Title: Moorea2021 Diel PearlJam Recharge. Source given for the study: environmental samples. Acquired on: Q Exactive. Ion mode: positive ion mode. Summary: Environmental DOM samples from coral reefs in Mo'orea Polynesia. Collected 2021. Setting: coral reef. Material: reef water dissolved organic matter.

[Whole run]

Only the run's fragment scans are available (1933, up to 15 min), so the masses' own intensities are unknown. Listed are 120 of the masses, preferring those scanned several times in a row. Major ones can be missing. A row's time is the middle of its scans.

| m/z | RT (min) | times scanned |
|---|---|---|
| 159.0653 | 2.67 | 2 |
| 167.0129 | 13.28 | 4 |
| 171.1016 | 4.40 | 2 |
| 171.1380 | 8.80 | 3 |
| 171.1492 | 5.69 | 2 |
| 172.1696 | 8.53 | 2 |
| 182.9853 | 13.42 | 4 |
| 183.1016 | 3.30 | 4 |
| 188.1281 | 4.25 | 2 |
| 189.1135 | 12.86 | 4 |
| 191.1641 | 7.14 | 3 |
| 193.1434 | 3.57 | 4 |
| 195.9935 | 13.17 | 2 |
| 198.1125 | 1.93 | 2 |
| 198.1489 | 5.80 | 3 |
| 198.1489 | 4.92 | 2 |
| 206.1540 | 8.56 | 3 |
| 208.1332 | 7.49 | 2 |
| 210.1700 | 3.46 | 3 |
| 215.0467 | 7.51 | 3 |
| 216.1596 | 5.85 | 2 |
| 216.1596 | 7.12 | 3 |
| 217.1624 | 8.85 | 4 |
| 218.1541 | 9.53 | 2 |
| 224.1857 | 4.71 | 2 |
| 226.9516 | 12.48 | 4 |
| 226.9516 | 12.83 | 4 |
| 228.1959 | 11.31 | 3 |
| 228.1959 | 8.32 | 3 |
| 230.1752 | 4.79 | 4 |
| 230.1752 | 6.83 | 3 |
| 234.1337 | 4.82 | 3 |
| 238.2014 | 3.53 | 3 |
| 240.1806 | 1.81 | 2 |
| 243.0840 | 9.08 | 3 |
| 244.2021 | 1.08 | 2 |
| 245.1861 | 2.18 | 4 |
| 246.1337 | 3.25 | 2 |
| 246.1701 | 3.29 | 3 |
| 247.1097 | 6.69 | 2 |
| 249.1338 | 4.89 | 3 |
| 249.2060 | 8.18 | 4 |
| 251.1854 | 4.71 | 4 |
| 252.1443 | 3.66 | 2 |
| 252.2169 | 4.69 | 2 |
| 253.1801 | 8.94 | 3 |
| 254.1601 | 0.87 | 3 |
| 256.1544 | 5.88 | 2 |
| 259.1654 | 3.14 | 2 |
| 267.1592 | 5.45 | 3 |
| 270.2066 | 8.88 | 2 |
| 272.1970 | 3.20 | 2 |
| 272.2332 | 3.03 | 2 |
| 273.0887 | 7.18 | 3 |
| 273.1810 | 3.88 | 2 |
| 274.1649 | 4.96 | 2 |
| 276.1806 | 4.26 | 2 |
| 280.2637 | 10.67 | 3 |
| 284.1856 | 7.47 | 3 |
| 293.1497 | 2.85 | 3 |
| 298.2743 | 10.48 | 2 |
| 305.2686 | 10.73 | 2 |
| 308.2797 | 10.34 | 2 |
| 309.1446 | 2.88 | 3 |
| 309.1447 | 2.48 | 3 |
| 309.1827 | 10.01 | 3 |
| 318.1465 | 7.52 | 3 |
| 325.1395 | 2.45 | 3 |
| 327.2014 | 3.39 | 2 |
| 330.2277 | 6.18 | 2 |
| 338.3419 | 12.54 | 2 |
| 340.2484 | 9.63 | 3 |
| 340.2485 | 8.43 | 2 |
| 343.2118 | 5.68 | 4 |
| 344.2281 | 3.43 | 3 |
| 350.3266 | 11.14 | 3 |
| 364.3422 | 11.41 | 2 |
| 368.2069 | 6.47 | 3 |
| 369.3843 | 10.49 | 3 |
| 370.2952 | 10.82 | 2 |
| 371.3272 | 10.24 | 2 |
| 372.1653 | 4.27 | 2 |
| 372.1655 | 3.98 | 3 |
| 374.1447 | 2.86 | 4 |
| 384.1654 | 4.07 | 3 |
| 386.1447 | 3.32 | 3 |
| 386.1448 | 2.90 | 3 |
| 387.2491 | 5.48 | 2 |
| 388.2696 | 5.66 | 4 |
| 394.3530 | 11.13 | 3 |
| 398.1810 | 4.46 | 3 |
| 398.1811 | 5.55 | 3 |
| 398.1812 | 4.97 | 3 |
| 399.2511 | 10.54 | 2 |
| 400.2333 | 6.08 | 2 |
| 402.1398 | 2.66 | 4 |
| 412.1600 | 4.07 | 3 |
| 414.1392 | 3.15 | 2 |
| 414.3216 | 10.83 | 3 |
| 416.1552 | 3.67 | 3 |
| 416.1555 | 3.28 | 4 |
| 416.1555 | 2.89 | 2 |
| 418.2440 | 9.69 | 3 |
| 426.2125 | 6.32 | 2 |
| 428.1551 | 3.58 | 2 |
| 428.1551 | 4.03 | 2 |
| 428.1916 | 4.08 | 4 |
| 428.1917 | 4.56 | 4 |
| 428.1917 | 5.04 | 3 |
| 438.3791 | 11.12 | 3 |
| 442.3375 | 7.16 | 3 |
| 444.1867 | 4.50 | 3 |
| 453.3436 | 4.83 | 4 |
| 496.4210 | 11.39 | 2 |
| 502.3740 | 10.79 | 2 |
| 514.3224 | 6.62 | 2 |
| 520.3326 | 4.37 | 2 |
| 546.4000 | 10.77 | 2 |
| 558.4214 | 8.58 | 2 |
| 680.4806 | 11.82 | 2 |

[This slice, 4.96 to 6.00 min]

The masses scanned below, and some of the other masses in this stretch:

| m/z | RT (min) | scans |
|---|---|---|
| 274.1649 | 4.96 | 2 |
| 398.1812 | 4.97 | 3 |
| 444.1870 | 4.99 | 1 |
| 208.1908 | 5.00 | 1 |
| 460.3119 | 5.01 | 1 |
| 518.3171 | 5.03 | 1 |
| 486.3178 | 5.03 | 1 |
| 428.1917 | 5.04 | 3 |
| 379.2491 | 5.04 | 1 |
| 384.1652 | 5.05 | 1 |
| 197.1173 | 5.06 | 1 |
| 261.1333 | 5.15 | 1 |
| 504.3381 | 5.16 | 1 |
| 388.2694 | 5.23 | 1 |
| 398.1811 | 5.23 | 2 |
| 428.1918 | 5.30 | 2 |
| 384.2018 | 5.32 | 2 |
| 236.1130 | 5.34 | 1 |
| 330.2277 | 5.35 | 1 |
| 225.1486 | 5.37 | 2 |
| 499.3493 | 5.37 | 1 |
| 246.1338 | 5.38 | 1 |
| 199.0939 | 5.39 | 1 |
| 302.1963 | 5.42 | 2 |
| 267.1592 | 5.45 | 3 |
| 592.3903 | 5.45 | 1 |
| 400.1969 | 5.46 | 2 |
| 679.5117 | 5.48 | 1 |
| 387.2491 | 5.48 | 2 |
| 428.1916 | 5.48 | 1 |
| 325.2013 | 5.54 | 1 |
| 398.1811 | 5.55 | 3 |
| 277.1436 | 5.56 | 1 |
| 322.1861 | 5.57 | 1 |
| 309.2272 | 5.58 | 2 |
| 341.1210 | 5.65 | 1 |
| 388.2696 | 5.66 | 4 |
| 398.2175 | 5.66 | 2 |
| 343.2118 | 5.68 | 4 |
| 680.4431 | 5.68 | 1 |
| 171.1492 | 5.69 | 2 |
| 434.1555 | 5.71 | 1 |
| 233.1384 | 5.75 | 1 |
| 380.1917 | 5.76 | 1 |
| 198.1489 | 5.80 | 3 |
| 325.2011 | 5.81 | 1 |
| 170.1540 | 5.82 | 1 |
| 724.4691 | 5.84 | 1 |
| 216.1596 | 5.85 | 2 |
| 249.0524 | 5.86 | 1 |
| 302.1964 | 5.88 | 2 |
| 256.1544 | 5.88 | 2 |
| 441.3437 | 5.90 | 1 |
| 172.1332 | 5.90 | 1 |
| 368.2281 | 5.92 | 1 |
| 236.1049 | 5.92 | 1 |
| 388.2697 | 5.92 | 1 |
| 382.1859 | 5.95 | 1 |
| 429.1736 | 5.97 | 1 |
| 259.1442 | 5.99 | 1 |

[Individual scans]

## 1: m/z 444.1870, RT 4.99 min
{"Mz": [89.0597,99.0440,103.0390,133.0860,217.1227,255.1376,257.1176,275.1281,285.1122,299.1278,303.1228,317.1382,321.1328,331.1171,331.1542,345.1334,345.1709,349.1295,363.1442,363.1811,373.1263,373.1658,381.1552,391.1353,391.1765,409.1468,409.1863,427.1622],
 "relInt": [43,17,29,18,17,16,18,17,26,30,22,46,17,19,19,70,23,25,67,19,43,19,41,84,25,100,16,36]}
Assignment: C20H30NO10+; most likely C20H26O10 as [M+NH4]+. No structure assigned. (p = 0.95).
Peak formulas, by exact mass:
89.0597 C4H9O2+
99.0440 C5H7O2+
103.0390 C4H7O3+
133.0860 C6H13O3+
217.1227 C14H17O2+
255.1376 C17H19O2+
275.1281 C16H19O4+
285.1122 C17H17O4+
299.1278 C18H19O4+
303.1228 C17H19O5+
317.1382 C18H21O5+
321.1328 C17H21O6+
331.1171 C18H19O6+
331.1542 C19H23O5+
345.1334 C19H21O6+
349.1295 C18H21O7+
363.1442 C19H23O7+
381.1552 C19H25O8+

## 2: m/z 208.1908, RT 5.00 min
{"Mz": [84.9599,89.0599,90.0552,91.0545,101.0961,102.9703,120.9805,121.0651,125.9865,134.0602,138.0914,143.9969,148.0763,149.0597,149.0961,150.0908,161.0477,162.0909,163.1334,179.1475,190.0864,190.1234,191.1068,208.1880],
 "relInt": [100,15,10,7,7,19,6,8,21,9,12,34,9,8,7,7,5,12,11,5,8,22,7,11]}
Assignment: Tentative composition C10H26NO3+. The call may need more than this one scan.

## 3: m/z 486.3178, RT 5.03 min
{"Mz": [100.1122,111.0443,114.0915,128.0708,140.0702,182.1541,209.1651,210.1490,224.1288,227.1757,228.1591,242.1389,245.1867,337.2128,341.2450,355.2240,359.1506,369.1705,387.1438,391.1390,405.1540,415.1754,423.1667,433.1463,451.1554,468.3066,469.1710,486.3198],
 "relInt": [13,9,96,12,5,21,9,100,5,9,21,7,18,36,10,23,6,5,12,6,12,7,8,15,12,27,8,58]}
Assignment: Tentatively O=C(O)CCCCCNC(=O)CCCCCNC(=O)CCCCCNC(=O)CCCCC(=O)O or a related isomer (C24H43N3O7, [M+H]+). (p = 0.51). Likely class: Carboxylic acids and derivatives.
Candidates for C24H43N3O7 [M+H]+, with the chance of each:
O=C(O)CCCCCNC(=O)CCCCCNC(=O)CCCCCNC(=O)CCCCC(=O)O 17%
something else 83%
Peak formulas, by exact mass:
100.1122 C6H14N+
111.0443 C6H7O2+
114.0915 C6H12NO+
128.0708 C6H10NO2+
140.0702 C7H10NO2+
182.1541 C11H20NO+
209.1651 C12H21N2O+
210.1490 C12H20NO2+
224.1288 C12H18NO3+
227.1757 C12H23N2O2+
228.1591 C12H22NO3+
242.1389 C12H20NO4+
245.1867 C12H25N2O3+
337.2128 C18H29N2O4+
341.2450 C18H33N2O4+
355.2240 C18H31N2O5+
468.3066 C24H42N3O6+
486.3198 C24H44N3O7+ (precursor)

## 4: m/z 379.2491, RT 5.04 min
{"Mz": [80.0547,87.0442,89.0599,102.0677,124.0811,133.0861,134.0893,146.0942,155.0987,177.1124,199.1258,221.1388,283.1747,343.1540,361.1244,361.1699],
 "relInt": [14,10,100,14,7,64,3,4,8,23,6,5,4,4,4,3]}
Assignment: Tentative composition C22H35O5+. (p = 0.74).
Peak formulas, by exact mass:
87.0442 C4H7O2+

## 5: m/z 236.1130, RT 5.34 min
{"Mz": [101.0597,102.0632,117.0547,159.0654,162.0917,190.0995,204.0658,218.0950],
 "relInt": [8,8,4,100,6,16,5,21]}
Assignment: [M+NH4]+ of C9H14O6, probably triacetin, CC(=O)OCC(COC(C)=O)OC(C)=O. (p = 0.71).
Candidates for C9H14O6 [M+NH4]+, with the chance of each:
triacetin, CC(=O)OCC(COC(C)=O)OC(C)=O 71%
1,1-diacetyloxypropan-2-yl acetate, CC(=O)OC(C)C(OC(C)=O)OC(C)=O 10%
something else 19%
Peak formulas, by exact mass:
101.0597 C5H9O2+
159.0654 C7H11O4+

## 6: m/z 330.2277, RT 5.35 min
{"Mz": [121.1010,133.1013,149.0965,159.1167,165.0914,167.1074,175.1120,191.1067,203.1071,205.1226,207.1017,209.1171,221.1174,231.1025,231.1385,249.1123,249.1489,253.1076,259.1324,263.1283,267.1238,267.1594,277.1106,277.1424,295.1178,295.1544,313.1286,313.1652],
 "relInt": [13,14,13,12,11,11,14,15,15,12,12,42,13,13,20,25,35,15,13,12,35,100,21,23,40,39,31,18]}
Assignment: Tentatively Arteether, CCOC1OC2OC3(C)CCC4C(C)CCC(C1C)C24OO3 or a related isomer (C17H28O5, [M+NH4]+). Much of the strong signal is not assigned to this ion.

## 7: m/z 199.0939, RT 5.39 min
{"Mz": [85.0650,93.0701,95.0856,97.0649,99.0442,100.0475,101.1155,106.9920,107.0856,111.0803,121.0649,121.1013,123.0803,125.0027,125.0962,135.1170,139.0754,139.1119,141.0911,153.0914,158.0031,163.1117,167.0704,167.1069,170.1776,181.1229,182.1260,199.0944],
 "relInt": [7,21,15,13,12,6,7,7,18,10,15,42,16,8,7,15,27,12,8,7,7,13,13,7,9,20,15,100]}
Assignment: Tentative composition C8H16NaO4+.

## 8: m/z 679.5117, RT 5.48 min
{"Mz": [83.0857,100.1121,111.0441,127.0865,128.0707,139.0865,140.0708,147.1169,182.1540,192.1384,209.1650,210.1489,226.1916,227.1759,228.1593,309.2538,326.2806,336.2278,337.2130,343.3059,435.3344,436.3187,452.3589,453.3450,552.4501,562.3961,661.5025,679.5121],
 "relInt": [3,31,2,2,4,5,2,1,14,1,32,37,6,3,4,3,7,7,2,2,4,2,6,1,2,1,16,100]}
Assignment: Tentatively O=C1CCCCC(=O)NCCCCCCNC(=O)CCCCC(=O)NCCCCCCNC(=O)CCCCC(=O)NCCCCCCN1 or a related isomer (C36H66N6O6, [M+H]+). (p = 0.51). Likely class: Lactams.
Candidates for C36H66N6O6 [M+H]+, with the chance of each:
O=C1CCCCC(=O)NCCCCCCNC(=O)CCCCC(=O)NCCCCCCNC(=O)CCCCC(=O)NCCCCCCN1 35%
something else 65%
Peak formulas, by exact mass:
83.0857 C6H11+
100.1121 C6H14N+
111.0441 C6H7O2+
127.0865 C6H11N2O+
128.0707 C6H10NO2+
139.0865 C7H11N2O+
140.0708 C7H10NO2+
182.1540 C11H20NO+
209.1650 C12H21N2O+
210.1489 C12H20NO2+
226.1916 C12H24N3O+
227.1759 C12H23N2O2+
228.1593 C12H22NO3+
309.2538 C18H33N2O2+
326.2806 C18H36N3O2+
336.2278 C18H30N3O3+
343.3059 C18H39N4O2+
435.3344 C24H43N4O3+
452.3589 C24H46N5O3+
552.4501 C30H58N5O4+
661.5025 C36H65N6O5+
679.5121 C36H67N6O6+ (precursor)

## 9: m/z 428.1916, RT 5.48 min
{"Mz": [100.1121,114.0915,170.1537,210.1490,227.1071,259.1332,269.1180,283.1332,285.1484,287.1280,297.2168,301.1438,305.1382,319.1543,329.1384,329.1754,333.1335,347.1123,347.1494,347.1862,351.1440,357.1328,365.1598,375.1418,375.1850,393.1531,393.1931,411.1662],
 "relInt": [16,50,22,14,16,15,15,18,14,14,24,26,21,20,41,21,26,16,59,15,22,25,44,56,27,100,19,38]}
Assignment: Composition C20H30NO9+; not identified further. (p = 1.00).
Peak formulas, by exact mass:
170.1537 C10H20NO+
210.1490 C12H20NO2+
227.1071 C15H15O2+
259.1332 C16H19O3+
269.1180 C17H17O3+
283.1332 C18H19O3+
285.1484 C18H21O3+
287.1280 C17H19O4+
301.1438 C18H21O4+
305.1382 C17H21O5+
319.1543 C18H23O5+
329.1384 C19H21O5+
333.1335 C18H21O6+
347.1123 C18H19O7+
347.1494 C19H23O6+
351.1440 C18H23O7+
357.1328 C20H21O6+
365.1598 C19H25O7+
411.1662 C20H27O9+

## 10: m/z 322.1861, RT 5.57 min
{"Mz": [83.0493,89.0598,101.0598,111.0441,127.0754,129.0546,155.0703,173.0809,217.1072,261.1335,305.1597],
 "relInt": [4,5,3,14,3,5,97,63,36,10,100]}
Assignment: [M+NH4]+ of C14H24O7; best candidate, uncertain: 1,4,7,10,13-pentaoxacyclononadecane-14,19-dione, O=C1CCCCC(=O)OCCOCCOCCOCCO1. (p = 0.53).
Candidates for C14H24O7 [M+NH4]+, with the chance of each:
1,4,7,10,13-pentaoxacyclononadecane-14,19-dione, O=C1CCCCC(=O)OCCOCCOCCOCCO1 53%
something else 47%
Peak formulas, by exact mass:
83.0493 C5H7O+
89.0598 C4H9O2+
111.0441 C6H7O2+
129.0546 C6H9O3+
155.0703 C8H11O3+
173.0809 C8H13O4+
217.1072 C10H17O5+
261.1335 C12H21O6+
305.1597 C14H25O7+

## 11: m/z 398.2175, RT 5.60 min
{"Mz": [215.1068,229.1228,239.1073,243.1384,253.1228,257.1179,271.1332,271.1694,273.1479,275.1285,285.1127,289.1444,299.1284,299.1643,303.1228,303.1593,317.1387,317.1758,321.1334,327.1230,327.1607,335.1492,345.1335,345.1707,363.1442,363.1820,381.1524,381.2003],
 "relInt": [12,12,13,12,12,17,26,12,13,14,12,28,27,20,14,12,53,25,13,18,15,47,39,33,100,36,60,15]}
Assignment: C20H32NO7+; most likely C20H28O7 as [M+NH4]+. No structure assigned. (p = 0.95).
Peak formulas, by exact mass:
215.1068 C14H15O2+
253.1228 C17H17O2+
271.1332 C17H19O3+
271.1694 C18H23O2+
273.1479 C17H21O3+
285.1127 C17H17O4+
289.1444 C17H21O4+
299.1284 C18H19O4+
299.1643 C19H23O3+
303.1228 C17H19O5+
303.1593 C18H23O4+
317.1387 C18H21O5+
317.1758 C19H25O4+
321.1334 C17H21O6+
327.1607 C20H23O4+
335.1492 C18H23O6+
345.1707 C20H25O5+
363.1820 C20H27O6+

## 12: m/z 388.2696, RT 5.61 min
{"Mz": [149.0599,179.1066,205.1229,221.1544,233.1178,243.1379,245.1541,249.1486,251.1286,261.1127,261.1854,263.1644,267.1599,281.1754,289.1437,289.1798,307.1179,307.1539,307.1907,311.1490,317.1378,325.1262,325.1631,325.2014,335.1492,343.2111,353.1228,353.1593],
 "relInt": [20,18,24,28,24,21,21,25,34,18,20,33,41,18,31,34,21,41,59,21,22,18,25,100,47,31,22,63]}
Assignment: Tentative composition C20H38NO6+. Much of the strong signal is not assigned to this ion.

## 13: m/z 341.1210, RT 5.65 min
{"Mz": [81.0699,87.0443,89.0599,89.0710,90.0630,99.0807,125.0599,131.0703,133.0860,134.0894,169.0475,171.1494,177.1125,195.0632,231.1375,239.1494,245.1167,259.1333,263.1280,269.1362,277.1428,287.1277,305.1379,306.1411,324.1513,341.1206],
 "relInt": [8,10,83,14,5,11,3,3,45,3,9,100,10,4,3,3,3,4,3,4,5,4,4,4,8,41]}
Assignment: C14H22NaO8+; most likely C14H22O8 as [M+Na]+. No structure assigned. This scan alone may not settle the call. (p = 0.93).
Candidates for C14H22O8 [M+Na]+, with the chance of each:
6-[2-(5-carboxypentanoyloxy)ethoxy]-6-oxohexanoic acid, O=C(O)CCCCC(=O)OCCOC(=O)CCCCC(=O)O 35%
something else 65%
Peak formulas, by exact mass:
81.0699 C6H9+
87.0443 C4H7O2+
89.0599 C4H9O2+
99.0807 C6H11O+
133.0860 C6H13O3+
169.0475 C6H10NaO4+
177.1125 C8H17O4+
269.1362 C12H22NaO5+
341.1206 C14H22NaO8+ (precursor)

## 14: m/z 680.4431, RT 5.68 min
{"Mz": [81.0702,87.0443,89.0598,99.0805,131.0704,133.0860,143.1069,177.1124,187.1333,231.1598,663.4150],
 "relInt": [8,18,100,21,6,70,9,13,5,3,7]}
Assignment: Tentatively OCCOCCOCCOCCOCCOCCOCCCCOCCOCCOCCOCCOCCOCCOCCO or a related isomer (C30H62O15, [M+NH4]+). (p = 0.52). Likely class: Organooxygen compounds.
Peak formulas, by exact mass:
81.0702 C6H9+
87.0443 C4H7O2+
89.0598 C4H9O2+
99.0805 C6H11O+
131.0704 C6H11O3+
133.0860 C6H13O3+
143.1069 C8H15O2+
177.1124 C8H17O4+
187.1333 C10H19O3+
663.4150 C30H63O15+

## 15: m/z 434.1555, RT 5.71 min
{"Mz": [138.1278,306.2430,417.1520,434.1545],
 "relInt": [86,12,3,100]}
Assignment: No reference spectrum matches. Formula candidates: C20H24N3O8+, score 0.32. Fragments with one fitting formula: 138.1278 C9H16N+.

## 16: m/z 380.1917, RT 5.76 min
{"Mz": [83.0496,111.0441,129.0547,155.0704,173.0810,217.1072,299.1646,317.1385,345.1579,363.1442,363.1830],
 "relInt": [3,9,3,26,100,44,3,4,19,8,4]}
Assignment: [M+NH4]+ of C16H26O9, probably O=C(O)CCCCC(=O)OCCOCCOC(=O)CCCCC(=O)O. (p = 0.78). Likely class: Carboxylic acids and derivatives.
Candidates for C16H26O9 [M+NH4]+, with the chance of each:
O=C(O)CCCCC(=O)OCCOCCOC(=O)CCCCC(=O)O 78%
something else 22%
Peak formulas, by exact mass:
111.0441 C6H7O2+
155.0704 C8H11O3+
173.0810 C8H13O4+ (piece *CCOC(=O)CCCCC(=O)O)
217.1072 C10H17O5+ (piece *CCOCCOC(=O)CCCCC(=O)O)

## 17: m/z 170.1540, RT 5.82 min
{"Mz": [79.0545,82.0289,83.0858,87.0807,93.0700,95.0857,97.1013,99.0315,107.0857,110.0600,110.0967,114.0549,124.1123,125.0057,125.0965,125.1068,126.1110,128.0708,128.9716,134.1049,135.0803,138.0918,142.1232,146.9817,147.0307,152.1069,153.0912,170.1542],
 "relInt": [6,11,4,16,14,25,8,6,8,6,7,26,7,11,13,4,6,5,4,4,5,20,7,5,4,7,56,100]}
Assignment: Tentative composition C10H20NO+. Possibly formed in the source.

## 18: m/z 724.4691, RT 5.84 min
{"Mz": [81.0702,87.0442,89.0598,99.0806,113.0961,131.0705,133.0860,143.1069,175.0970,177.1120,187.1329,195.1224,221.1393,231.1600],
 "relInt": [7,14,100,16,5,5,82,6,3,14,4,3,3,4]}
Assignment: Tentative composition C32H70NO16+. (p = 0.59).
Candidates for C32H66O16 [M+NH4]+, with the chance of each:
OCCOCCOCCOCCOCCOCCOCCOCCCCOCCOCCOCCOCCOCCOCCOCCO (in silico) 11%
CCOCCOCCOCCOCCOCCOCCOCCOCCOCCOCCOCCOCCOCCOCCOCCO 4%
something else 85%
Peak formulas, by exact mass:
81.0702 C6H9+
87.0442 C4H7O2+
89.0598 C4H9O2+
99.0806 C6H11O+
113.0961 C7H13O+
131.0705 C6H11O3+
133.0860 C6H13O3+
143.1069 C8H15O2+
177.1120 C8H17O4+
187.1329 C10H19O3+
231.1600 C12H23O4+

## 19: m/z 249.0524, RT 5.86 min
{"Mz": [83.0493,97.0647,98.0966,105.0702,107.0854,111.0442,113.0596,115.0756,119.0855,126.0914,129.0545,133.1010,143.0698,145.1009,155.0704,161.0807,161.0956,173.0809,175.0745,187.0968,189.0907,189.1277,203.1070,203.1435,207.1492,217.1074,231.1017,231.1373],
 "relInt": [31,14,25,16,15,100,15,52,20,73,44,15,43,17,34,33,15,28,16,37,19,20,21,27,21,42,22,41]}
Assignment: Tentative composition C11H14KO4+. Another ion of the same compound would help confirm this. (p = 0.56).
Peak formulas, by exact mass:
83.0493 C5H7O+
97.0647 C6H9O+
105.0702 C8H9+
107.0854 C8H11+
111.0442 C6H7O2+
113.0596 C6H9O2+
115.0756 C6H11O2+
119.0855 C9H11+
129.0545 C6H9O3+
143.0698 C7H11O3+
155.0704 C8H11O3+
161.0807 C7H13O4+
173.0809 C8H13O4+

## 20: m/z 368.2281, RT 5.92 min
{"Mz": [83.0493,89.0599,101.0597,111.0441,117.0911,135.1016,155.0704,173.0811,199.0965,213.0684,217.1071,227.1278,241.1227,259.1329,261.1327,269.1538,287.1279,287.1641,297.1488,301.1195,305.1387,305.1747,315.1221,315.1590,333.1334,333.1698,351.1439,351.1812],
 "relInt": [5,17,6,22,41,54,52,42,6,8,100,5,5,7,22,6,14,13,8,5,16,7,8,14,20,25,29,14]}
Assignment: Composition C16H34NO8+; not identified further. Much of the strong signal is not assigned to this ion.

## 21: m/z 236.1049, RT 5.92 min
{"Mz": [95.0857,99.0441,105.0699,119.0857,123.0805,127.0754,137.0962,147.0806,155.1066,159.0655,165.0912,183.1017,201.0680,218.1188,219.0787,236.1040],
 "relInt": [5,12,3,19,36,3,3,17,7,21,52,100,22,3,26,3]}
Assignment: Composition C10H19ClNO3+; not identified further. (p = 0.97).
Peak formulas, by exact mass:
95.0857 C7H11+
99.0441 C5H7O2+
119.0857 C9H11+
123.0805 C8H11O+
155.1066 C9H15O2+
201.0680 C10H14ClO2+
219.0787 C10H16ClO3+
236.1040 C10H19ClNO3+ (precursor)

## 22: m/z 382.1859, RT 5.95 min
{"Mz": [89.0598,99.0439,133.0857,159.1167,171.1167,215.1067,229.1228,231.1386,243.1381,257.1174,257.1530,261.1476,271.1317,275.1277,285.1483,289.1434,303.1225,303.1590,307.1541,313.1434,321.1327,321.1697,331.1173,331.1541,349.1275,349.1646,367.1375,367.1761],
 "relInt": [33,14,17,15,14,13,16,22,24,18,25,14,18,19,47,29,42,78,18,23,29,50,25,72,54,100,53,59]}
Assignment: Tentative composition C19H28NO7+. (p = 0.69).
Peak formulas, by exact mass:
89.0598 C4H9O2+
99.0439 C5H7O2+
133.0857 C6H13O3+
159.1167 C12H15+
171.1167 C13H15+
215.1067 C14H15O2+
229.1228 C15H17O2+
231.1386 C15H19O2+
243.1381 C16H19O2+
257.1174 C16H17O3+
257.1530 C17H21O2+
275.1277 C16H19O4+
285.1483 C18H21O3+
289.1434 C17H21O4+
303.1225 C17H19O5+
303.1590 C18H23O4+
307.1541 C17H23O5+
321.1327 C17H21O6+
321.1697 C18H25O5+

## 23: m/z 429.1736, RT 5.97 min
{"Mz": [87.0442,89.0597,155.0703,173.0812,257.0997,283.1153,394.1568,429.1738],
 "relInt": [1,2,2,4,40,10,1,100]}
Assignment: Tentatively O=C(O)CCCCC(=O)OCCOCCOCCOC(=O)CCCCC(=O)O or a related isomer (C18H30O10, [M+Na]+). (p = 0.50). Likely class: Carboxylic acids and derivatives.
Candidates for C18H30O10 [M+Na]+, with the chance of each:
O=C(O)CCCCC(=O)OCCOCCOCCOC(=O)CCCCC(=O)O 38%
something else 62%
Peak formulas, by exact mass:
155.0703 C8H11O3+
173.0812 C8H13O4+
257.0997 C10H18NaO6+
283.1153 C12H20NaO6+
429.1738 C18H30NaO10+ (precursor)

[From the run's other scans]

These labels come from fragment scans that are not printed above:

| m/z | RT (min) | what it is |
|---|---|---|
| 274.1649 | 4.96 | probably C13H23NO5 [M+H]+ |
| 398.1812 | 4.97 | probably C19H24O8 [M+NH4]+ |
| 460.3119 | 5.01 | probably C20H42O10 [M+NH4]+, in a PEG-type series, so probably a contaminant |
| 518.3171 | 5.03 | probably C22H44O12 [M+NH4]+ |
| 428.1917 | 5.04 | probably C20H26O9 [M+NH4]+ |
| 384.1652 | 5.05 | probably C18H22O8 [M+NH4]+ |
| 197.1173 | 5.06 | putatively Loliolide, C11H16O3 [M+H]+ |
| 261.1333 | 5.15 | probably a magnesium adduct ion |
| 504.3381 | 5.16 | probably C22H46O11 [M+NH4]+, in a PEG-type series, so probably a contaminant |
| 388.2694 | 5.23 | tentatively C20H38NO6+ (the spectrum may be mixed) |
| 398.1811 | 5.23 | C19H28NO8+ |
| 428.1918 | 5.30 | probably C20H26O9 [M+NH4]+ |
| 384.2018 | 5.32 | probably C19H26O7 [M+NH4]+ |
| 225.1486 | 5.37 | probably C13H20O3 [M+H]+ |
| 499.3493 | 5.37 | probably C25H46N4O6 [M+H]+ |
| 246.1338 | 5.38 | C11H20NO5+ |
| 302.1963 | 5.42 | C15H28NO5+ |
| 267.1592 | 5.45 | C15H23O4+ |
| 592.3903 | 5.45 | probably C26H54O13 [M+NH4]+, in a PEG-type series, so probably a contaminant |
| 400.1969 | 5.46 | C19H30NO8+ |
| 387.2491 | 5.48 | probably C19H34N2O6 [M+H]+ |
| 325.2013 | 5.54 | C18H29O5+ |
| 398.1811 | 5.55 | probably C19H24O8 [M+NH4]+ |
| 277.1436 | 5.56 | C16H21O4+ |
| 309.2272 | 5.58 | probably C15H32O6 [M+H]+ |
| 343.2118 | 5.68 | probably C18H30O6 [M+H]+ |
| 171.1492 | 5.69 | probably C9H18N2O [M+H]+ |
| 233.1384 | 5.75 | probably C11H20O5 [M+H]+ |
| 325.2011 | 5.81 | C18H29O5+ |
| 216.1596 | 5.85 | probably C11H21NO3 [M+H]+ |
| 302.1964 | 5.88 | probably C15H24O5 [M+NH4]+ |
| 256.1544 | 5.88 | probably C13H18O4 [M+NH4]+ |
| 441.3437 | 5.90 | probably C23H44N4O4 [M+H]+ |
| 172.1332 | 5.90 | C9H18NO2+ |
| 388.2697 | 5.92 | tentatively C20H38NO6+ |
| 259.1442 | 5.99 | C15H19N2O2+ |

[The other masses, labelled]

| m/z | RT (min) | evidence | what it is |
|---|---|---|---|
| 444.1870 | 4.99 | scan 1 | probably C20H26O10 [M+NH4]+ |
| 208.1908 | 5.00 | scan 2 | tentatively C10H26NO3+ |
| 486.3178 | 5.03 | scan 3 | tentatively O=C(O)CCCCCNC(=O)CCCCCNC(=O)CCCCCNC(=O)CCCCC(=O)O or an isomer, C24H43N3O7 [M+H]+, usually a lab contaminant |
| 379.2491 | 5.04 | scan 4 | tentatively C22H35O5+ |
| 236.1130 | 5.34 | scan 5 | likely triacetin, C9H14O6 [M+NH4]+ |
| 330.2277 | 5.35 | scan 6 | tentatively Arteether or an isomer, C17H28O5 [M+NH4]+ (the spectrum may be mixed) |
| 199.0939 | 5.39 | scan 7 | tentatively C8H16NaO4+ |
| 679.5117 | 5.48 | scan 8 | tentatively O=C1CCCCC(=O)NCCCCCCNC(=O)CCCCC(=O)NCCCCCCNC(=O)CCCCC(=O)NCCCCCCN1 or an isomer, C36H66N6O6 [M+H]+, usually a lab contaminant |
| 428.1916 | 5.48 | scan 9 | C20H30NO9+ |
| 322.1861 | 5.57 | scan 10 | tentatively 1,4,7,10,13-pentaoxacyclononadecane-14,19-dione, C14H24O7 [M+NH4]+, usually a lab contaminant |
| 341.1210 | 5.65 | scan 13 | probably C14H22O8 [M+Na]+ |
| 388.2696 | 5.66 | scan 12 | tentatively C20H38NO6+ (the spectrum may be mixed) |
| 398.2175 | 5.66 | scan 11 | probably C20H28O7 [M+NH4]+ |
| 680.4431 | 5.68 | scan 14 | tentatively OCCOCCOCCOCCOCCOCCOCCCCOCCOCCOCCOCCOCCOCCOCCO or an isomer, C30H62O15 [M+NH4]+, usually a lab contaminant |
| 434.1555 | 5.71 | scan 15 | unknown |
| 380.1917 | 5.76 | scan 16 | likely O=C(O)CCCCC(=O)OCCOCCOC(=O)CCCCC(=O)O, C16H26O9 [M+NH4]+, usually a lab contaminant |
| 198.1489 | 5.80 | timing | probably [M+H-H2O]+ of the molecule that gives 216.1596 (C11H21NO3) |
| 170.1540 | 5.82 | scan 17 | tentatively C10H20NO+ |
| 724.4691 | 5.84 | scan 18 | tentatively C32H70NO16+, in a PEG-type series, so probably a contaminant |
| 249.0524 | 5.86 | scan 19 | tentatively C11H14KO4+ |
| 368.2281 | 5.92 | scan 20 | probably C16H34NO8+ (the spectrum may be mixed) |
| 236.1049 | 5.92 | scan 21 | C10H19ClNO3+ |
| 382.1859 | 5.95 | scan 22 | tentatively C19H28NO7+ |
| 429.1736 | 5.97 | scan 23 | tentatively O=C(O)CCCCC(=O)OCCOCCOCCOC(=O)CCCCC(=O)O or an isomer, C18H30O10 [M+Na]+, usually a lab contaminant |

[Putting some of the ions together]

- At 5.85 min, 2 masses probably come from one molecule, C11H21NO3: 216.1596 [M+H]+ and 198.1489 [M+H-H2O]+.